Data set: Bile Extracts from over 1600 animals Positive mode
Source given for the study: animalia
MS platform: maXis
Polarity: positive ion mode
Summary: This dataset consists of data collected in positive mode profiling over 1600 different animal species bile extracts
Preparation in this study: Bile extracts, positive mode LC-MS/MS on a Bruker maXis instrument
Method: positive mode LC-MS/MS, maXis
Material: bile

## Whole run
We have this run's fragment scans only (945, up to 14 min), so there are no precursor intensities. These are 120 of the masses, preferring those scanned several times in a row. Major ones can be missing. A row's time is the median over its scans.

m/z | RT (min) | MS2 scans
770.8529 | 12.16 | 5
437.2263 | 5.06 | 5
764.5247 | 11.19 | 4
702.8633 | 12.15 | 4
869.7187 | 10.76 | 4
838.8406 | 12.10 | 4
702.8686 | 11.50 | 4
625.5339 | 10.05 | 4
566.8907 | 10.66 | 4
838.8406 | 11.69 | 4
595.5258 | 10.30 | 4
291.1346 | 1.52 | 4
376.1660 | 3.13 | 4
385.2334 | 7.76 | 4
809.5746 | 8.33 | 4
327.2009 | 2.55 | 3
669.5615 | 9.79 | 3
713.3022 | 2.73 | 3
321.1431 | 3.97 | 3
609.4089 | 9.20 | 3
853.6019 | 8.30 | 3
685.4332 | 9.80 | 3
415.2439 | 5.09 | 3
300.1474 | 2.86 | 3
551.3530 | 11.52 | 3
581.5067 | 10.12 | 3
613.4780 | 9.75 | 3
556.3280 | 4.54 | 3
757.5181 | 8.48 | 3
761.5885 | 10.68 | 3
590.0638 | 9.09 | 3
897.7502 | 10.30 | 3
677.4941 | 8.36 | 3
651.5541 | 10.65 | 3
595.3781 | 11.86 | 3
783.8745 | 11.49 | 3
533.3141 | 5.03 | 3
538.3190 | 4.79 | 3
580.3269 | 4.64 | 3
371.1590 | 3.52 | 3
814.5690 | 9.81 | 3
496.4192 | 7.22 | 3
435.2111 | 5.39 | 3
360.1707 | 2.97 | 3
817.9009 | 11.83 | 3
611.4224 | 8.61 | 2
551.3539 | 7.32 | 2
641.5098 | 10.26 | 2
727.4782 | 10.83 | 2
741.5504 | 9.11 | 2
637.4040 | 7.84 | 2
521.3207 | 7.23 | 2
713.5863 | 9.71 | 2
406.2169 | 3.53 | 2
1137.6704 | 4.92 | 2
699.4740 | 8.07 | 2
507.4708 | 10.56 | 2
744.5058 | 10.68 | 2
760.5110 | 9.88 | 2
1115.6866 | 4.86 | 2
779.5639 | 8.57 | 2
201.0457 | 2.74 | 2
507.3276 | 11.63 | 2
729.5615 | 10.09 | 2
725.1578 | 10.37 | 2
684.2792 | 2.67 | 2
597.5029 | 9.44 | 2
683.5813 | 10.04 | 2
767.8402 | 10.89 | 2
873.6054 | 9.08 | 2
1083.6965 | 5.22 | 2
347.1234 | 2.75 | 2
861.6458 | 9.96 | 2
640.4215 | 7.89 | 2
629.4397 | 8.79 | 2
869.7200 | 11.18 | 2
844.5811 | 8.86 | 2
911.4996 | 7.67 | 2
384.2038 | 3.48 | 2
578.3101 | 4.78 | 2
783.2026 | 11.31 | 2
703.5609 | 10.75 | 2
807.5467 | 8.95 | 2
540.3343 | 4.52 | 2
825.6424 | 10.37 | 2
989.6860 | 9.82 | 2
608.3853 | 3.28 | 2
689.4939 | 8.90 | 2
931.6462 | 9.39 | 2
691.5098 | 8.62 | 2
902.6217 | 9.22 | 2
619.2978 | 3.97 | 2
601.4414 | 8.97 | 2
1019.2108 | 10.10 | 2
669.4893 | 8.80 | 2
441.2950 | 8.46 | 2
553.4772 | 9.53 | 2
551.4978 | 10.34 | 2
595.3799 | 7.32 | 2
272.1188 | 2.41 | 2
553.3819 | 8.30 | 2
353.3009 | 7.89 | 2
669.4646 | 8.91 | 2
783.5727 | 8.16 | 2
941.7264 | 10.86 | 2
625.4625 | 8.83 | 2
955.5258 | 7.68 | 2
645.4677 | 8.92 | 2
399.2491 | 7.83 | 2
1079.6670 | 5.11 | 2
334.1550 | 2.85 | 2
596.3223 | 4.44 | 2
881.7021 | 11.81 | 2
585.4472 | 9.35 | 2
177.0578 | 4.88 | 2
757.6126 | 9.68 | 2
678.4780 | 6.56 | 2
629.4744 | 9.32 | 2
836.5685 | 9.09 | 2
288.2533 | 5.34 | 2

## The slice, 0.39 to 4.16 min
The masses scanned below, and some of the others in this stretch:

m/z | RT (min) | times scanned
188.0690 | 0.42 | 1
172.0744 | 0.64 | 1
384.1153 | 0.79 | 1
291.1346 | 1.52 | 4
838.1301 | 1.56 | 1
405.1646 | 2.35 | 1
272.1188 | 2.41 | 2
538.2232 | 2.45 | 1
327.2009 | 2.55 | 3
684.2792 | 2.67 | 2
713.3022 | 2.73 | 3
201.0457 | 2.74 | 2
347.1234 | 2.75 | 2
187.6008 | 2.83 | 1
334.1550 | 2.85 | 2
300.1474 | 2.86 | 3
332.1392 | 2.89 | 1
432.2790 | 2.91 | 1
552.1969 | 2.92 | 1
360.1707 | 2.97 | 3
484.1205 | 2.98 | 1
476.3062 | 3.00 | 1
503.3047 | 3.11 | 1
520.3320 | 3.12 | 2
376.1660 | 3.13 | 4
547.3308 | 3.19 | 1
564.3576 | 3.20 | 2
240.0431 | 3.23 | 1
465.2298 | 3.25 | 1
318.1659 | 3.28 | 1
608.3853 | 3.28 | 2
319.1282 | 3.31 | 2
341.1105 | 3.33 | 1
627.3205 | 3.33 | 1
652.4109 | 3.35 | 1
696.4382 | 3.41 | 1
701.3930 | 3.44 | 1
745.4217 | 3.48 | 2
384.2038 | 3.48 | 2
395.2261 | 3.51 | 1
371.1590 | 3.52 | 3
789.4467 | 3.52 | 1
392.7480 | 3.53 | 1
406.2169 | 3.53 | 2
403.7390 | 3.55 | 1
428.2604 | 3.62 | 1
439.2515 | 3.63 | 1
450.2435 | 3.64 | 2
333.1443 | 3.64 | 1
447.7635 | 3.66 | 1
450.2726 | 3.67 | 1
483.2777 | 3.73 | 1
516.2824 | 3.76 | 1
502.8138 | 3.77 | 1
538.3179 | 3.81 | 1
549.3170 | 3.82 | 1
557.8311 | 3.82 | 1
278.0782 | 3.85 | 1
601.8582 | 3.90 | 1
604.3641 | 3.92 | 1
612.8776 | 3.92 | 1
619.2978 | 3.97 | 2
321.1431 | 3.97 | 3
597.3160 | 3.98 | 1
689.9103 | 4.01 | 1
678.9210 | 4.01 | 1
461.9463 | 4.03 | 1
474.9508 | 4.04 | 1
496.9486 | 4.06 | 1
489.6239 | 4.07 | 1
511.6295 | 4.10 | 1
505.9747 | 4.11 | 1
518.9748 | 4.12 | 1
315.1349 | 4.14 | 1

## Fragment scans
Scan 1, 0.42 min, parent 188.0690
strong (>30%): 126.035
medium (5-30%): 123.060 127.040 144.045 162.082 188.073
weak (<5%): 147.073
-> Ion formula C9H11NNaO2+; adduct and structure open. Another ion of the same compound would help confirm this.

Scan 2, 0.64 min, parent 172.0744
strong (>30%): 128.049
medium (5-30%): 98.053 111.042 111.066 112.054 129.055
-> Fragments with one fitting formula: 128.049 C9H6N+. Ranked ion formulas (unconfirmed): C11H10NO+, score 0.25. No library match.

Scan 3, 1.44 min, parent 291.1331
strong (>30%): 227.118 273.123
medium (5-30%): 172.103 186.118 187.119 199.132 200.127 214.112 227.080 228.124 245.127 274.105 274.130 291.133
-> Likely formula C15H18N2O4 ([M+H]+, ion C15H19N2O4+).
Peak assignments: 227.080 C13H11N2O2+; 227.118 C14H15N2O+ (loss of CH2O2 + H2O); 245.127 C14H17N2O2+ (loss of CH2O2); 273.123 C15H17N2O3+ (loss of H2O); 274.105 C15H16NO4+ (loss of NH3); 291.133 C15H19N2O4+ (precursor)

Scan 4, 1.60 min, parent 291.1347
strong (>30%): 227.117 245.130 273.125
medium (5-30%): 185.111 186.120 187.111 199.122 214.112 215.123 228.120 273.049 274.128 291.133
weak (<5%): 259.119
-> Likely formula C15H18N2O4 ([M+H]+, ion C15H19N2O4+).
Peak assignments: 187.111 C13H15O+ (loss of C2H4N2O3); 199.122 C13H15N2+ (loss of C2H4O4); 227.117 C14H15N2O+ (loss of CH2O2 + H2O); 245.130 C14H17N2O2+ (loss of CH2O2); 273.125 C15H17N2O3+ (loss of H2O); 291.133 C15H19N2O4+ (precursor)

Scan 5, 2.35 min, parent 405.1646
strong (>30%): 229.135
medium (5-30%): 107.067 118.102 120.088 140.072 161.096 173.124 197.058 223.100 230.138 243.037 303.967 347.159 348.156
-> Tentative composition C16H31NaO8P+. Another ion of the same compound would help confirm this.
Peak assignments: 161.096 C11H13O+; 243.037 C8H13NaO5P+ (loss of C8H18O3)

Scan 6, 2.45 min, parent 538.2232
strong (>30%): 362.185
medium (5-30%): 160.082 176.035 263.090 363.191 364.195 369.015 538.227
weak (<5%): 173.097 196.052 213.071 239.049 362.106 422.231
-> Tentative composition C22H37KN5O8+. Another ion of the same compound would help confirm this.
Peak assignments: 173.097 C12H13O+; 362.106 C10H21KN5O7+ (loss of C12H16O); 538.227 C22H37KN5O8+ (precursor)

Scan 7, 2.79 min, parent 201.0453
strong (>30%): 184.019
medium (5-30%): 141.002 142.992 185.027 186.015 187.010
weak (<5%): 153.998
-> Tentatively N,N-dimethyl-1,3-benzothiazol-2-amine, CN(C)c1nc2ccccc2s1 (C9H10N2S, [M+Na]+). Another ion of the same compound would help confirm this.
Peak assignments: 142.992 C7H4NaS+ (loss of C2H6N2); 184.019 C9H7NNaS+ (loss of NH3)

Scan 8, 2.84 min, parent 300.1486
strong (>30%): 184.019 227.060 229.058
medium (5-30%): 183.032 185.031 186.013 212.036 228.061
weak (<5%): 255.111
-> Putatively Metoclopramide (C14H22ClN3O2, [M+H]+): CCN(CC)CCNC(=O)c1cc(Cl)c(N)cc1OC. (Benzenoids / Benzene and substituted derivatives).
Peak assignments: 183.032 C8H8ClN2O+ (loss of C6H15NO); 227.060 C10H12ClN2O2+ (loss of C4H11N)

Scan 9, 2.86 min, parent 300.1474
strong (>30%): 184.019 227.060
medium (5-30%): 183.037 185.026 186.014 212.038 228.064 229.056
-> [M+H]+ of Metoclopramide (C14H22ClN3O2); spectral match. CCN(CC)CCNC(=O)c1cc(Cl)c(N)cc1OC. Class: Benzenoids > Benzene and substituted derivatives.
Peak assignments: 227.060 C10H12ClN2O2+ (loss of C4H11N)

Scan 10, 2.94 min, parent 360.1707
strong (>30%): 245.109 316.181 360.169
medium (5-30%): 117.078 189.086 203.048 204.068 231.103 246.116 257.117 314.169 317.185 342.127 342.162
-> Enrofloxacin, CCN1CCN(c2cc3c(cc2F)c(=O)c(C(=O)O)cn3C2CC2)CC1 or a close isomer (C19H22FN3O3, [M+H]+). Likely class: Quinolines and derivatives.
Peak assignments: 231.103 C14H15O3+ (loss of C5H8FN3); 257.117 C16H17O3+ (loss of C3H6FN3); 316.181 C18H23FN3O+ (loss of CO2); 342.162 C19H21FN3O2+ (loss of H2O); 360.169 C19H23FN3O3+ (precursor)
Chance of each structure for C19H22FN3O3 [M+H]+: 48% Enrofloxacin, CCN1CCN(c2cc3c(cc2F)c(=O)c(C(=O)O)cn3C2CC2)CC1; 22% Grepafloxacin, Cc1c(F)c(N2CCNC(C)C2)cc2c1c(=O)c(C(=O)O)cn2C1CC1; 4% CCN1CCN(c2cc3c(c(C(=O)O)c2F)c(=O)ccn3C2CC2)CC1; 26% something else

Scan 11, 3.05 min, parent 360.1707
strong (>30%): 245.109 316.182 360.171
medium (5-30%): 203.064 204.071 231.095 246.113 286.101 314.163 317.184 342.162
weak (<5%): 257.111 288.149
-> Level 2: Enrofloxacin | C19H22FN3O3 | [M+H]+ | c1c(N2CCN(CC)CC2)c(F)cc2c(=O)c(C(=O)O)cn(C3CC3)c12. Compound class: Organoheterocyclic compounds > Quinolines and derivatives.
Peak assignments: 245.109 C14H14FN2O+ (loss of C5H9NO2); 316.182 C18H23FN3O+ (loss of CO2); 342.162 C19H21FN3O2+ (loss of H2O); 360.171 C19H23FN3O3+ (precursor)

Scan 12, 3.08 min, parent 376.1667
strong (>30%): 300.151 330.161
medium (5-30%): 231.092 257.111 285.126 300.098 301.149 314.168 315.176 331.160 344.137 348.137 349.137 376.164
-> Likely formula C19H22FN3O4 ([M+H]+, ion C19H23FN3O4+). Likely class: Quinolines and derivatives.
Peak assignments: 300.098 C15H14N3O4+ (loss of C4H9F); 300.151 C17H19FN3O+ (loss of C2H4O3); 314.168 C18H21FN3O+ (loss of CH2O3); 330.161 C18H21FN3O2+ (loss of CH2O2); 344.137 C18H19FN3O3+ (loss of CH4O); 348.137 C17H19FN3O4+ (loss of C2H4); 376.164 C19H23FN3O4+ (precursor)
Chance of each structure for C19H22FN3O4 [M+H]+: 38% CC[N+]1([O-])CCN(c2cc3c(cc2F)c(=O)c(C(=O)O)cn3C2CC2)CC1; 4% CC1CCc2c(N3CC[N+](C)([O-])CC3)c(F)cc3c(=O)c(C(=O)O)cn1c23 (in silico); 58% something else

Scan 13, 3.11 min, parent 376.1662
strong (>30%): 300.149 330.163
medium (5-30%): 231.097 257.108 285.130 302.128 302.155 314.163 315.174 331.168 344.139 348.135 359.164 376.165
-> Likely formula C19H22FN3O4 ([M+H]+, ion C19H23FN3O4+). Likely class: Quinolines and derivatives.
Peak assignments: 285.130 C18H18FO2+ (loss of CH5N3O2); 300.149 C17H19FN3O+ (loss of C2H4O3); 302.155 C18H21FNO2+ (loss of CH2N2O2); 330.163 C18H21FN3O2+ (loss of CH2O2); 344.139 C18H19FN3O3+ (loss of CH4O); 348.135 C17H19FN3O4+ (loss of C2H4); 376.165 C19H23FN3O4+ (precursor)
Chance of each structure for C19H22FN3O4 [M+H]+: 38% CC[N+]1([O-])CCN(c2cc3c(cc2F)c(=O)c(C(=O)O)cn3C2CC2)CC1; 4% CC1CCc2c(N3CC[N+](C)([O-])CC3)c(F)cc3c(=O)c(C(=O)O)cn1c23 (in silico); 58% something else

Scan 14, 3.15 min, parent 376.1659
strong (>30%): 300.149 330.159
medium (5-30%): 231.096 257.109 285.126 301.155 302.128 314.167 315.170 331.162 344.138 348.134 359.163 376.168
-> Likely formula C19H22FN3O4 ([M+H]+, ion C19H23FN3O4+). Likely class: Quinolines and derivatives.
Peak assignments: 300.149 C17H19FN3O+ (loss of C2H4O3); 314.167 C18H21FN3O+ (loss of CH2O3); 315.170 C18H23N2O3+ (loss of CFNO); 330.159 C18H21FN3O2+ (loss of CH2O2); 344.138 C18H19FN3O3+ (loss of CH4O); 348.134 C17H19FN3O4+ (loss of C2H4); 376.168 C19H23FN3O4+ (precursor)
Chance of each structure for C19H22FN3O4 [M+H]+: 38% CC[N+]1([O-])CCN(c2cc3c(cc2F)c(=O)c(C(=O)O)cn3C2CC2)CC1; 4% CC1CCc2c(N3CC[N+](C)([O-])CC3)c(F)cc3c(=O)c(C(=O)O)cn1c23 (in silico); 58% something else

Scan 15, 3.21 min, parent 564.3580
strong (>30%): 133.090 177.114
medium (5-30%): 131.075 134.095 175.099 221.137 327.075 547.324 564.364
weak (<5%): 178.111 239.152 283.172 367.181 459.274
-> Ion formula C24H54NO13+; adduct and structure open. Likely class: Organooxygen compounds.
Peak assignments: 221.137 C10H21O5+; 564.364 C24H54NO13+ (precursor)

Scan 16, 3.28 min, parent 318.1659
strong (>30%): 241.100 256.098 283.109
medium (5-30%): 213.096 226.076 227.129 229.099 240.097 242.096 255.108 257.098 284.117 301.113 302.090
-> Reads as calcium adduct ion (CaC13H30N2O2S+).

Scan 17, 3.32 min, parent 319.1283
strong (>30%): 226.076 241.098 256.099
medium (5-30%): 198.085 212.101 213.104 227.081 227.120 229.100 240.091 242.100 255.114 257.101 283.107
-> Likely formula C16H18N2O5 ([M+H]+, ion C16H19N2O5+).
Peak assignments: 241.098 C14H13N2O2+ (loss of C2H6O3); 255.114 C15H15N2O2+ (loss of CH2O2 + H2O); 256.099 C15H14NO3+ (loss of CH5NO2); 283.107 C16H15N2O3+ (loss of 2 H2O)
Chance of each structure for C16H18N2O5 [M+H]+: 10% C=CC1=C(C)C(O)(C=C2NC(=O)C(CCC(=O)O)=C2C)NC1=O; 8% C=CC1=C(C)C(=O)NC1(O)C=C1NC(=O)C(CCC(=O)O)=C1C; 5% C=CC1=C(C)C(=O)NC1=CC1(O)NC(=O)C(CCC(=O)O)=C1C; 77% something else

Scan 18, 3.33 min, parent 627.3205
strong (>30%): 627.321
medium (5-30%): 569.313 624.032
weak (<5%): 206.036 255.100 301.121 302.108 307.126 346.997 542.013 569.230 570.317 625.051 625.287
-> Tentative composition C26H52NaO15+. Another ion of the same compound would help confirm this.

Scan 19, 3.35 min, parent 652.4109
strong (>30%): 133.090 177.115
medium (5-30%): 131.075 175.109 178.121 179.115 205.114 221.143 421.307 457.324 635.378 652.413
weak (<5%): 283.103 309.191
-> Tentative composition C28H62NO15+. Likely class: Organooxygen compounds.
Peak assignments: 283.103 C10H19O9+; 309.191 C14H29O7+; 635.378 C28H59O15+ (loss of NH3); 652.413 C28H62NO15+ (precursor)

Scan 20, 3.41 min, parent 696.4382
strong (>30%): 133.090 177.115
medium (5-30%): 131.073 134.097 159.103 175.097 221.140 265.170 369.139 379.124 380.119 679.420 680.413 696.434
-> Tentative composition C30H66NO16+. Likely class: Organooxygen compounds.
Peak assignments: 175.097 C8H15O4+; 369.139 C14H25O11+; 379.124 C15H23O11+; 380.119 C14H22NO11+; 696.434 C30H66NO16+ (precursor)

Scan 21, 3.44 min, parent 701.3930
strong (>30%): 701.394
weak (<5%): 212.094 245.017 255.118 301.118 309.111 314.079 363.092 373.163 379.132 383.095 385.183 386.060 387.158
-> Likely HO-PEG15-OH, OCCOCCOCCOCCOCCOCCOCCOCCOCCOCCOCCOCCOCCOCCOCCO (C30H62O16, [M+Na]+). Likely class: Organooxygen compounds. Another ion of the same compound would help confirm this.

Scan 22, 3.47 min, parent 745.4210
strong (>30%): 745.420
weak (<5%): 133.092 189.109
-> Tentative composition C32H66NaO17+. Another ion of the same compound would help confirm this.

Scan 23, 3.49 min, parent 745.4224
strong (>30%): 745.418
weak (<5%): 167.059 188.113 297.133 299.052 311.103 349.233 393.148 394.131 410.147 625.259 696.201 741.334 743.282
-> Tentative composition C32H66NaO17+. Another ion of the same compound would help confirm this.

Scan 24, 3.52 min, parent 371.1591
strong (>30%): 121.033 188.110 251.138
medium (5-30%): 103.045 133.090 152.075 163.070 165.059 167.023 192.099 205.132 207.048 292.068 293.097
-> Tentative composition C20H23N2O5+. Much of the strong signal is not assigned to this ion.

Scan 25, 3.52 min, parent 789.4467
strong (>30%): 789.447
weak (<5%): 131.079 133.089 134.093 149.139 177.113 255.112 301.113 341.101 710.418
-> Tentative composition C34H70NaO18+. Another ion of the same compound would help confirm this.

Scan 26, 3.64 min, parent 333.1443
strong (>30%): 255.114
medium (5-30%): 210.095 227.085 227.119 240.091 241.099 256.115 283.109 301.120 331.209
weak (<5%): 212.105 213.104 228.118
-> Likely formula C17H20N2O5 ([M+H]+, ion C17H21N2O5+).
Peak assignments: 213.104 C13H13N2O+ (loss of C4H8O4); 227.119 C14H15N2O+ (loss of C3H6O4); 241.099 C14H13N2O2+ (loss of C3H8O3); 255.114 C15H15N2O2+ (loss of C2H6O3); 283.109 C16H15N2O3+; 301.120 C16H17N2O4+ (loss of CH4O)

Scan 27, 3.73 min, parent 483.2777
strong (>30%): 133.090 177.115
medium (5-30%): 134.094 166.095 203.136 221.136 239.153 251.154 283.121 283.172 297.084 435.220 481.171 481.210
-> Ion formula C26H43O6S+; adduct and structure open. A better scan would help confirm this. Much of the strong signal is not assigned to this ion.

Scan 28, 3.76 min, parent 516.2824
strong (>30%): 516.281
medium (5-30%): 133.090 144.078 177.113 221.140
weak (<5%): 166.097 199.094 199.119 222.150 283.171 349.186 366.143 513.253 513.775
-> Tentative composition C26H44NO7S+. The selected precursor is its M+2 isotope peak.

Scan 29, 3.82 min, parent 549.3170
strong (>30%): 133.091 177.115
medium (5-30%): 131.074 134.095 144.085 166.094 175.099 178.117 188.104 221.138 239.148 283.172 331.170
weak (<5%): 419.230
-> Tentative composition C26H49N2O8S+. A better scan would help confirm this.
Peak assignments: 144.085 C7H14NS+; 221.138 C10H21O5+; 331.170 C15H27N2O4S+

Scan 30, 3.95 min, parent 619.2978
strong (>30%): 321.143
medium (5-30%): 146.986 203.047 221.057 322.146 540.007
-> Tentative composition C24H54NaO12P2+.

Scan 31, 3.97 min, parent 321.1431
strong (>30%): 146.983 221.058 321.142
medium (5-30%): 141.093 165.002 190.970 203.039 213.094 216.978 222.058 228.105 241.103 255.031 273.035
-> Tentative composition C12H27NaO6P+. Much of the strong signal is not assigned to this ion.

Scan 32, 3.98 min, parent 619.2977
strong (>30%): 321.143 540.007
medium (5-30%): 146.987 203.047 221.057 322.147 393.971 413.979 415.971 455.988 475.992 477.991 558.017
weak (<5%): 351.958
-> Tentative composition C24H54NaO12P2+. A better scan would help confirm this. Much of the strong signal is not assigned to this ion.

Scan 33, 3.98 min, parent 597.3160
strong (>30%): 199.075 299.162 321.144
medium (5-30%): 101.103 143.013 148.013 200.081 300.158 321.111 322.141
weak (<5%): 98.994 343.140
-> Tentative composition C24H55O12P2+. Another ion of the same compound would help confirm this.
Peak assignments: 199.075 C13H11O2+; 321.144 C14H26O6P+

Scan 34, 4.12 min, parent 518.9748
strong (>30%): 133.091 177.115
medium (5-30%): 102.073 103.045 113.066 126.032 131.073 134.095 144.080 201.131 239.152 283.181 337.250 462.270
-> Formula: undetermined. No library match.

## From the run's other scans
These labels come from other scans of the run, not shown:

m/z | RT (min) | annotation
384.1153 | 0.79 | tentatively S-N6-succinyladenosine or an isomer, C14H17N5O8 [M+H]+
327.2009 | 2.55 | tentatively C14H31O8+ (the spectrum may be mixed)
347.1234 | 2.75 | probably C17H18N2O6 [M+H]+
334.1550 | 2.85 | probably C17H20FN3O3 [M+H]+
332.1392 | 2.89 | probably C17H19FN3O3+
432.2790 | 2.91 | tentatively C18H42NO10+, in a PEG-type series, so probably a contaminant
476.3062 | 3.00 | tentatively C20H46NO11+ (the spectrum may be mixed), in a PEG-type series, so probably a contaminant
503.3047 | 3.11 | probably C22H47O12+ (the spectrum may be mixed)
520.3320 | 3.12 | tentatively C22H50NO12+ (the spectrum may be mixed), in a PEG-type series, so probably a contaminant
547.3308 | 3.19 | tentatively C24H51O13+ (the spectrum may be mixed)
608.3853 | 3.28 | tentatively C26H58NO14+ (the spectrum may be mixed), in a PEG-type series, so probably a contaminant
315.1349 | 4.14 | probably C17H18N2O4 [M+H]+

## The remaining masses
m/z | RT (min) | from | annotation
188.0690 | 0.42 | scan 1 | probably C9H11NNaO2+
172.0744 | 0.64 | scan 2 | unknown
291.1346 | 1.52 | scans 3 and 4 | probably C15H18N2O4 [M+H]+
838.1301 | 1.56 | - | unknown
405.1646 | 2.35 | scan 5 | tentatively C16H31NaO8P+
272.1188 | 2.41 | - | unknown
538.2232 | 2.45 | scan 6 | tentatively C22H37KN5O8+
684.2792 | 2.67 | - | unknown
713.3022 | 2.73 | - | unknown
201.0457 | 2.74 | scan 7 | tentatively N,N-dimethyl-1,3-benzothiazol-2-amine, C9H10N2S [M+Na]+, usually a lab contaminant
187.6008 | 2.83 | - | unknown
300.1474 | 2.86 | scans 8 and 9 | putatively Metoclopramide, C14H22ClN3O2 [M+H]+
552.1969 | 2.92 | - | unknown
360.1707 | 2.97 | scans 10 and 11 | Enrofloxacin or an isomer, C19H22FN3O3 [M+H]+
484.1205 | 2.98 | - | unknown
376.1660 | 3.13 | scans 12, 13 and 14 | probably C19H22FN3O4 [M+H]+
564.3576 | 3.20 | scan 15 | C24H54NO13+, in a PEG-type series, so probably a contaminant
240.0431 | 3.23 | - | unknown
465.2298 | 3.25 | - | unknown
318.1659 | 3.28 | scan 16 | probably a calcium adduct ion, in a PEG-type series, so probably a contaminant
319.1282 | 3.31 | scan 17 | probably C16H18N2O5 [M+H]+
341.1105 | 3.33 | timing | probably [M+Na]+ of the molecule that gives 319.1282 (C16H18N2O5)
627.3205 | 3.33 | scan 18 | tentatively C26H52NaO15+
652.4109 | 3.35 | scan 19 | tentatively C28H62NO15+, in a PEG-type series, so probably a contaminant
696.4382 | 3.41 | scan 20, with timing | probably [M+NH4]+ of the molecule that gives 701.3930 (likely HO-PEG15-OH), usually a lab contaminant
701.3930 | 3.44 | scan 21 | likely HO-PEG15-OH, C30H62O16 [M+Na]+, usually a lab contaminant
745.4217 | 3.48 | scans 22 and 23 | tentatively C32H66NaO17+
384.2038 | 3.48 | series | likely an ethoxylated polymer, in a series with steps of C2H4O
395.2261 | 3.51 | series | likely an ethoxylated polymer, in a series with steps of C2H4O
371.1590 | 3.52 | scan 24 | tentatively C20H23N2O5+ (the spectrum may be mixed)
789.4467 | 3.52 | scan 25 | tentatively C34H70NaO18+
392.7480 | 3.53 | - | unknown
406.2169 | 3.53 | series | likely an ethoxylated polymer, in a series with steps of C2H4O
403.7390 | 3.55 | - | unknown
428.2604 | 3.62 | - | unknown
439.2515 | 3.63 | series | likely an ethoxylated polymer, in a series with steps of C2H4O
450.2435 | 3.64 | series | likely an ethoxylated polymer, in a series with steps of C2H4O
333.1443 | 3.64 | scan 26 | probably C17H20N2O5 [M+H]+
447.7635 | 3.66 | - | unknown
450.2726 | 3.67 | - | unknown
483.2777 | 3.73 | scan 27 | probably C26H43O6S+ (the spectrum may be mixed), in a PEG-type series, so probably a contaminant
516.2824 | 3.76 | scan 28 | perhaps an isotope peak of C26H44NO7S+, in a PEG-type series, so probably a contaminant
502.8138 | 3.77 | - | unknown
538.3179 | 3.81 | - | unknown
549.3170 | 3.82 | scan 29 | tentatively C26H49N2O8S+
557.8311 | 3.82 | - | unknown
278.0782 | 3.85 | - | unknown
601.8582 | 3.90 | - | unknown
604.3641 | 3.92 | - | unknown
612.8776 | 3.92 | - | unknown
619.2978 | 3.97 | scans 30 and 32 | tentatively C24H54NaO12P2+
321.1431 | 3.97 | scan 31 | tentatively C12H27NaO6P+ (the spectrum may be mixed)
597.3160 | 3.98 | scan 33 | tentatively C24H55O12P2+
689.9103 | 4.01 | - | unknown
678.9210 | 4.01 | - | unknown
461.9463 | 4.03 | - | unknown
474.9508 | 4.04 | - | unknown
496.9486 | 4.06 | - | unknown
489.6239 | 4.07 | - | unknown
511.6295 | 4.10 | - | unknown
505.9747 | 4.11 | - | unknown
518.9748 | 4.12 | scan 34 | unknown

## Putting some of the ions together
- At 3.31 min, 2 masses probably come from one molecule, C16H18N2O5: 319.1282 [M+H]+ and 341.1105 [M+Na]+.
- At 3.44 min, 2 masses probably come from one molecule, likely HO-PEG15-OH (C30H62O16), usually a lab contaminant: 701.3930 [M+Na]+ and 696.4382 [M+NH4]+.